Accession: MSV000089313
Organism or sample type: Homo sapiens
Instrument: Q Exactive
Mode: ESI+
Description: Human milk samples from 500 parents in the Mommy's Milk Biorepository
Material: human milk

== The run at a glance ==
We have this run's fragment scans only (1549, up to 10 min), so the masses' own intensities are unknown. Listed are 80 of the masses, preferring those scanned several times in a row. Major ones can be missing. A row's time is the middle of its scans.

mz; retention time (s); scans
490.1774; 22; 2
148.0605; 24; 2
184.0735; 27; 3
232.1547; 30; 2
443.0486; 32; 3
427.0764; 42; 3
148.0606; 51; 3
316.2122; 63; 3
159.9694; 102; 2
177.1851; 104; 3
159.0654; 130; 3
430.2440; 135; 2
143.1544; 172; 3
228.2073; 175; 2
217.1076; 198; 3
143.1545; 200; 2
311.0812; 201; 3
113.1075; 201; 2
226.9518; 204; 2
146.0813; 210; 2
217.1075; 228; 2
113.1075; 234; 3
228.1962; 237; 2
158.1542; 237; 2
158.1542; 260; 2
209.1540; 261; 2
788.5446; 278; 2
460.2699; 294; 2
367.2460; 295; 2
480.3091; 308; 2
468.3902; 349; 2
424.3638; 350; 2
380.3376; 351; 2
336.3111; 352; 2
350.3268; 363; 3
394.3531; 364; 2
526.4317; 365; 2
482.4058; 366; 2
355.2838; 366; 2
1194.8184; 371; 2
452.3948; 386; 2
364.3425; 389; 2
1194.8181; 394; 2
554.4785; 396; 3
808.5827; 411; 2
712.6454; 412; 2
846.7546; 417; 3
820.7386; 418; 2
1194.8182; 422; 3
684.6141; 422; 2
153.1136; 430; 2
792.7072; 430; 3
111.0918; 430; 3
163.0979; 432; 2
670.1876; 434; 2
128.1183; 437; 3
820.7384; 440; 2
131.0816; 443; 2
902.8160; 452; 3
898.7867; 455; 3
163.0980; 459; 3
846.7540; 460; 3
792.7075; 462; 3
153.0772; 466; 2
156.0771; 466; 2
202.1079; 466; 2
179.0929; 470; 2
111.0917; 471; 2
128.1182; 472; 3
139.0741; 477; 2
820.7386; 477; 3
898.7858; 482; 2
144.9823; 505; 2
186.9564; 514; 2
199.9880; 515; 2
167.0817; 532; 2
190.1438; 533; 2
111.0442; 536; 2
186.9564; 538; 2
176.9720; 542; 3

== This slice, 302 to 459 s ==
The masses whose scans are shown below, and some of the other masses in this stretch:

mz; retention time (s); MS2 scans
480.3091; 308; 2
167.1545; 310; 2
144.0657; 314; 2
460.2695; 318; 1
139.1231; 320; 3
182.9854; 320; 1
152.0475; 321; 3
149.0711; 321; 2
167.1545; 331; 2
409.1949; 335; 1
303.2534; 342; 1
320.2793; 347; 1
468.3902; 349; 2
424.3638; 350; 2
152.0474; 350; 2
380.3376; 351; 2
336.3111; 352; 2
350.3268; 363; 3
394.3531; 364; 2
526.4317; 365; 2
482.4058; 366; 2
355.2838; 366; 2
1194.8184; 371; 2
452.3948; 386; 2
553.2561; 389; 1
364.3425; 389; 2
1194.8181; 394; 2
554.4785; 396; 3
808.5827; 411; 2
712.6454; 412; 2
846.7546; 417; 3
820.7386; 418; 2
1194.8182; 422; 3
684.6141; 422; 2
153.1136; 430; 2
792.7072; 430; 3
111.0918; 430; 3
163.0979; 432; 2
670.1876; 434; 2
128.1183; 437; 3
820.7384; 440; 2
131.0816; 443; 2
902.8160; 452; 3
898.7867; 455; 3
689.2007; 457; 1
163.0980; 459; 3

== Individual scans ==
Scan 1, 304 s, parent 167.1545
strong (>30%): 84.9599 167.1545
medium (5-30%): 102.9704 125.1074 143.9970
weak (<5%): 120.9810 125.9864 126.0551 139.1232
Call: Best ion formula, uncertain: C10H19N2+. This spectrum alone may not be enough to confirm it. Much of the strong signal is not assigned to this ion.

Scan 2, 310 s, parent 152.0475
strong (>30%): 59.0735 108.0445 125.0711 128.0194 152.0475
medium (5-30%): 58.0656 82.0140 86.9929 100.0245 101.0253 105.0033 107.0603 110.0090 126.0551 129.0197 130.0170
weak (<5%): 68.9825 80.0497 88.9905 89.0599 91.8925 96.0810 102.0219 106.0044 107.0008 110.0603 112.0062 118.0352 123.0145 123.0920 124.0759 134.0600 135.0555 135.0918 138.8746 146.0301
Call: Best ion formula, uncertain: C6H11KNO+. Another ion of the same compound would help confirm this.

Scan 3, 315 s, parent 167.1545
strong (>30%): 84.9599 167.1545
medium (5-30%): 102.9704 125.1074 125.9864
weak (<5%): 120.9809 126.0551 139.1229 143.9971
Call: Best ion formula, uncertain: C10H19N2+. Possibly formed in the source. Much of the strong signal is not assigned to this ion.

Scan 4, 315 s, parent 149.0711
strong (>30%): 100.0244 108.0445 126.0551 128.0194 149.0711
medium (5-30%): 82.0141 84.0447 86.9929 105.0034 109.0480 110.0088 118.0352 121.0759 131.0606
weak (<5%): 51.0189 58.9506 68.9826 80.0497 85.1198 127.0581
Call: Best ion formula, uncertain: C8H9N2O+. Much of the strong signal is not assigned to this ion.

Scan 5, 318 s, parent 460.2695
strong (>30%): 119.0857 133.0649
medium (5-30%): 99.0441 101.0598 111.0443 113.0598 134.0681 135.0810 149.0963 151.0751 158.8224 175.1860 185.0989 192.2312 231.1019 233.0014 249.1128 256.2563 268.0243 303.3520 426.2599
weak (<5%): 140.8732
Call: By mass alone: 149.0963 C10H13O+, 135.0810 C9H11O+, 119.0857 C9H11+, 113.0598 C6H9O2+, 111.0443 C6H7O2+, 101.0598 C5H9O2+, 99.0441 C5H7O2+. Ranked ion formulas (unconfirmed): C26H38NO6+, score 0.49. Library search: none.

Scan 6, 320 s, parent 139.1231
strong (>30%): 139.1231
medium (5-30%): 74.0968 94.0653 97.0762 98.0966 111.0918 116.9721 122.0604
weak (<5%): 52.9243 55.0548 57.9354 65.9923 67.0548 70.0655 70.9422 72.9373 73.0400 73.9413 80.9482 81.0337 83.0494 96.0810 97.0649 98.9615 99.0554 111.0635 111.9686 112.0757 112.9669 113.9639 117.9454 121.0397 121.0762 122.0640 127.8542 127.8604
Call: Best ion formula, uncertain: C8H15N2+. (p = 0.88).
Peaks: 139.1231: precursor | 111.0918: C6H11N2+ (C2H4 lost) | 98.0966: C6H12N+ (C2H3N lost) | 97.0762: C5H9N2+ (C3H6 lost) | 96.0810: C6H10N+ (C2H5N lost) | 94.0653: C6H8N+ (C2H7N lost) | 74.0968: C4H12N+ (C4H3N lost) | 70.0655: C4H8N+ (C4H7N lost) | 67.0548: C5H7+ (C3H8N2 lost) | 55.0548: C4H7+ (C4H8N2 lost)

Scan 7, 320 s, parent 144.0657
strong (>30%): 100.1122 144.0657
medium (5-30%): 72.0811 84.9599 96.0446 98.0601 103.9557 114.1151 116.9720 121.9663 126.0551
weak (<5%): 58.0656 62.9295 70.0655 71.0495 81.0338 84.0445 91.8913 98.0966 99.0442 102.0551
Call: Ion formula C6H10NO3+; adduct and structure open. Another ion of the same compound would help confirm this. Much of the strong signal is not assigned to this ion.

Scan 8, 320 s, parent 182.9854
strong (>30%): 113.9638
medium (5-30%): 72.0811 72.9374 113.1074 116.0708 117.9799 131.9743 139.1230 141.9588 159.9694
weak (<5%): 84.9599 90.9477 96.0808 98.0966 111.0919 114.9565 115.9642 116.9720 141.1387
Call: Reads as inorganic or metal-containing ion. (p = 0.80)

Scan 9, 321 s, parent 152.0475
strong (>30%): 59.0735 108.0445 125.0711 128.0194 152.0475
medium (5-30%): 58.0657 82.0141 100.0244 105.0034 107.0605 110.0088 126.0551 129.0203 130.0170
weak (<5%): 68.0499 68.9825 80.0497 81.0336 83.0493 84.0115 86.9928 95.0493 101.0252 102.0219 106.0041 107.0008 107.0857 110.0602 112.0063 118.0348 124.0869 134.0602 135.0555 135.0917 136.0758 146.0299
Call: Best ion formula, uncertain: C6H11KNO+. Another ion of the same compound would help confirm this. Much of the strong signal is not assigned to this ion.

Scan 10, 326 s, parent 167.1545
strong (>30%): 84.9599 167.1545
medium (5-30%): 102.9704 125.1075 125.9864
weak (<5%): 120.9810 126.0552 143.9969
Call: Best ion formula, uncertain: C10H19N2+. Possibly formed in the source. Much of the strong signal is not assigned to this ion.

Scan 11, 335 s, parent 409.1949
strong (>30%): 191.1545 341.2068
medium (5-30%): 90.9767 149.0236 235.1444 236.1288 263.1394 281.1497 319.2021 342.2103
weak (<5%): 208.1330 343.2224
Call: Ranked ion formulas (unconfirmed): C18H30N2NaO7+, score 0.19. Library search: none.

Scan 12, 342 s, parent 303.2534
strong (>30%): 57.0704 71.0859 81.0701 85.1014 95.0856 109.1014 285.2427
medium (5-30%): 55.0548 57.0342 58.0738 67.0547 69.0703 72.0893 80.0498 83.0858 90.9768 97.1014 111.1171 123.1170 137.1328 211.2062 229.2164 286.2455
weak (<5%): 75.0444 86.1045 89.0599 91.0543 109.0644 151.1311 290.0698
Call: [M+H]+ of MG 14:0, C17H34O4; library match, given at the level the spectrum supports. Class: monoacylglycerol.
Peaks: 285.2427: C17H33O3+ (H2O lost) | 229.2164: C14H29O2+ (C3H6O2 lost) | 211.2062: C14H27O+ (C3H8O3 lost) | 137.1328: C10H17+ | 123.1170: C9H15+ | 111.1171: C8H15+ (C9H20O4 lost) | 109.1014: C8H13+ | 97.1014: C7H13+ | 95.0856: C7H11+ | 85.1014: C6H13+ | 83.0858: C6H11+ | 81.0701: C6H9+ | 75.0444: C3H7O2+ | 71.0859: C5H11+ | 69.0703: C5H9+ | 67.0547: C5H7+ | 57.0704: C4H9+ | 57.0342: C3H5O+ | 55.0548: C4H7+

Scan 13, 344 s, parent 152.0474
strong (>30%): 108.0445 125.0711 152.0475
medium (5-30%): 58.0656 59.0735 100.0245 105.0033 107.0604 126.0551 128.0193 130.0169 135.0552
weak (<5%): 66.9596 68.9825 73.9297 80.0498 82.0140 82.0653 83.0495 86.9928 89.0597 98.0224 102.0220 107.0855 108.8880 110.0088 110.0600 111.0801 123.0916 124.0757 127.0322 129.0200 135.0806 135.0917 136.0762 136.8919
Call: Best ion formula, uncertain: C6H11KNO+. Another ion of the same compound would help confirm this.

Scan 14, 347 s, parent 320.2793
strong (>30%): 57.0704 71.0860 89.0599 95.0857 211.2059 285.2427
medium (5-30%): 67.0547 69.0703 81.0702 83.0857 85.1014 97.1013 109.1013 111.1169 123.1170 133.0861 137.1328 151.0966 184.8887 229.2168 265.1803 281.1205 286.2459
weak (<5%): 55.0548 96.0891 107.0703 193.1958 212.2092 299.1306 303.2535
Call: Comes out with scan 12, and the two masses fit one molecule, C17H34O4, as [M+H]+ there and [M+NH4]+ here. Likely the lipid MG 14:0 (C17H34O4, [M+NH4]+). (p = 0.82).
Peaks: 285.2427: C17H33O3+ (H2O + NH3 lost) | 229.2168: C14H29O2+ (C3H9NO2 lost) | 211.2059: C14H27O+ | 193.1958: C14H25+ | 151.0966: C6H15O4+ (C11H23N lost) | 137.1328: C10H17+ | 123.1170: C9H15+ | 111.1169: C8H15+ | 109.1013: C8H13+ | 97.1013: C7H13+ | 95.0857: C7H11+ | 85.1014: C6H13+ | 83.0857: C6H11+ | 81.0702: C6H9+ | 71.0860: C5H11+ | 69.0703: C5H9+ | 67.0547: C5H7+ | 57.0704: C4H9+ | 55.0548: C4H7+

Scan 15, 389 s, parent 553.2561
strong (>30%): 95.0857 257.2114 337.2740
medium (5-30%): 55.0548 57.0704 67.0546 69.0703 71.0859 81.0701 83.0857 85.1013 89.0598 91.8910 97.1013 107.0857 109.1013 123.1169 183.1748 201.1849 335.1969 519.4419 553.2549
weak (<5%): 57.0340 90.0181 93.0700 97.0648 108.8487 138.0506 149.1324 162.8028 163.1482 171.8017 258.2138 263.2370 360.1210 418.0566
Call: By mass alone: 123.1169 C9H15+, 109.1013 C8H13+, 107.0857 C8H11+, 97.1013 C7H13+, 95.0857 C7H11+, 89.0598 C4H9O2+, 85.1013 C6H13+, 83.0857 C6H11+, 81.0701 C6H9+, 71.0859 C5H11+, 69.0703 C5H9+, 67.0546 C5H7+, 57.0704 C4H9+, 55.0548 C4H7+. Ranked ion formulas (unconfirmed): C28H42O9P+, score 0.09. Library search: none.

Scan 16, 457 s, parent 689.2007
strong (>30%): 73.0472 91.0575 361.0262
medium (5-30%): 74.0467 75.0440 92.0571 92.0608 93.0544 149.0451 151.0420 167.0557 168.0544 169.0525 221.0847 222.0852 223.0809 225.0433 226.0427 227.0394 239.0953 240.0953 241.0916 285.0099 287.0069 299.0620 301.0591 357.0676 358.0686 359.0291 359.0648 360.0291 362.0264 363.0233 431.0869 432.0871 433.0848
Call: By mass alone: 149.0451 C5H9O5+, 93.0544 C3H9O3+, 75.0440 C3H7O2+. No formula scored well. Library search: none.

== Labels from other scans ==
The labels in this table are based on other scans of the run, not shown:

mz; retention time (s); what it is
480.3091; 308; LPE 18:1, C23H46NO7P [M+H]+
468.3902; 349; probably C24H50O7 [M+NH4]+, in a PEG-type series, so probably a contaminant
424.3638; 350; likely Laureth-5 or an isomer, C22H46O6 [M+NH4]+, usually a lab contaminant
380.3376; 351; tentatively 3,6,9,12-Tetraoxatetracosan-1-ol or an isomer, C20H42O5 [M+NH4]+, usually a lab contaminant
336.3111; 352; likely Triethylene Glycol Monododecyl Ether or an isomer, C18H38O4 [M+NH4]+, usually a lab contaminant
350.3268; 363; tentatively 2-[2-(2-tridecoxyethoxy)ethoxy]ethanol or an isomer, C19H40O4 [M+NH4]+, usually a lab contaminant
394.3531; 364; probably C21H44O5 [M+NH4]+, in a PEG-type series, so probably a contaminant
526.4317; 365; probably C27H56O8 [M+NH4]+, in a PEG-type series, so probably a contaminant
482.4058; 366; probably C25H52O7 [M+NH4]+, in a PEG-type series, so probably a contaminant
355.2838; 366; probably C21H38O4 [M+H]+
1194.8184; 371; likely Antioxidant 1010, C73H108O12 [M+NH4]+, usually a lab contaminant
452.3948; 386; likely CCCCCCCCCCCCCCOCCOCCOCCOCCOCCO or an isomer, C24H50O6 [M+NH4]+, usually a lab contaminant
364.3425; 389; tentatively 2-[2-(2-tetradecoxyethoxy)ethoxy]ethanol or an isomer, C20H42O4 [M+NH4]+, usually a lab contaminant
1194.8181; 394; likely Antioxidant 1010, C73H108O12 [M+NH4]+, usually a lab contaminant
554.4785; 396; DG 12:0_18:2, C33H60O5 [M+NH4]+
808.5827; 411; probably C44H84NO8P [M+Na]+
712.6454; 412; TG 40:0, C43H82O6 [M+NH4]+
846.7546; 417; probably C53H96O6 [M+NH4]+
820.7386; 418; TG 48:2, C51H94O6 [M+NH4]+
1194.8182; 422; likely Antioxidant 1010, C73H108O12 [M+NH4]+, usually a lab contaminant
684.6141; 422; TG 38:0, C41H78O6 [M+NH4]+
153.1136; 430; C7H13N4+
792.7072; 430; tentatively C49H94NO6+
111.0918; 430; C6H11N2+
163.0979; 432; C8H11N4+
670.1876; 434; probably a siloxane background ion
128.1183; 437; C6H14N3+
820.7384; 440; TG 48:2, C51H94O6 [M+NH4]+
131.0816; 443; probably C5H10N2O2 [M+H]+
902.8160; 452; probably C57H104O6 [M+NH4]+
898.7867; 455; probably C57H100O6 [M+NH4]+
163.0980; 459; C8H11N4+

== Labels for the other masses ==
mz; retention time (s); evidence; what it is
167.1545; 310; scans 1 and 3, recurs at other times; tentatively C10H19N2+ (the spectrum may be mixed) (perhaps background, or a peak's tail)
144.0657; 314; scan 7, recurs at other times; probably C6H10NO3+ (the spectrum may be mixed) (perhaps background, or a peak's tail)
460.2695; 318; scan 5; unknown
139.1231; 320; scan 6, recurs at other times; tentatively C8H15N2+ (perhaps background, or a peak's tail)
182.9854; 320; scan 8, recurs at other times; probably an inorganic or metal-containing ion (perhaps background, or a peak's tail)
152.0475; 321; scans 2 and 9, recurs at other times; tentatively C6H11KNO+ (perhaps background, or a peak's tail)
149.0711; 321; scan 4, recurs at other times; tentatively C8H9N2O+ (the spectrum may be mixed) (perhaps background, or a peak's tail)
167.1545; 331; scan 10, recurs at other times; tentatively C10H19N2+ (the spectrum may be mixed) (perhaps background, or a peak's tail)
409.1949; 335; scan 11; unknown
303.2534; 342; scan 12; putatively MG 14:0, C17H34O4 [M+H]+
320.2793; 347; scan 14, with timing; probably [M+NH4]+ of the molecule that gives 303.2534 (putatively MG 14:0)
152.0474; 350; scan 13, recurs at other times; tentatively C6H11KNO+ (perhaps background, or a peak's tail)
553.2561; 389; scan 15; unknown
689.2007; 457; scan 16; unknown

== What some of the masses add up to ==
- At 342 s, 2 masses probably come from one molecule, putatively MG 14:0 (C17H34O4): 303.2534 [M+H]+ and 320.2793 [M+NH4]+.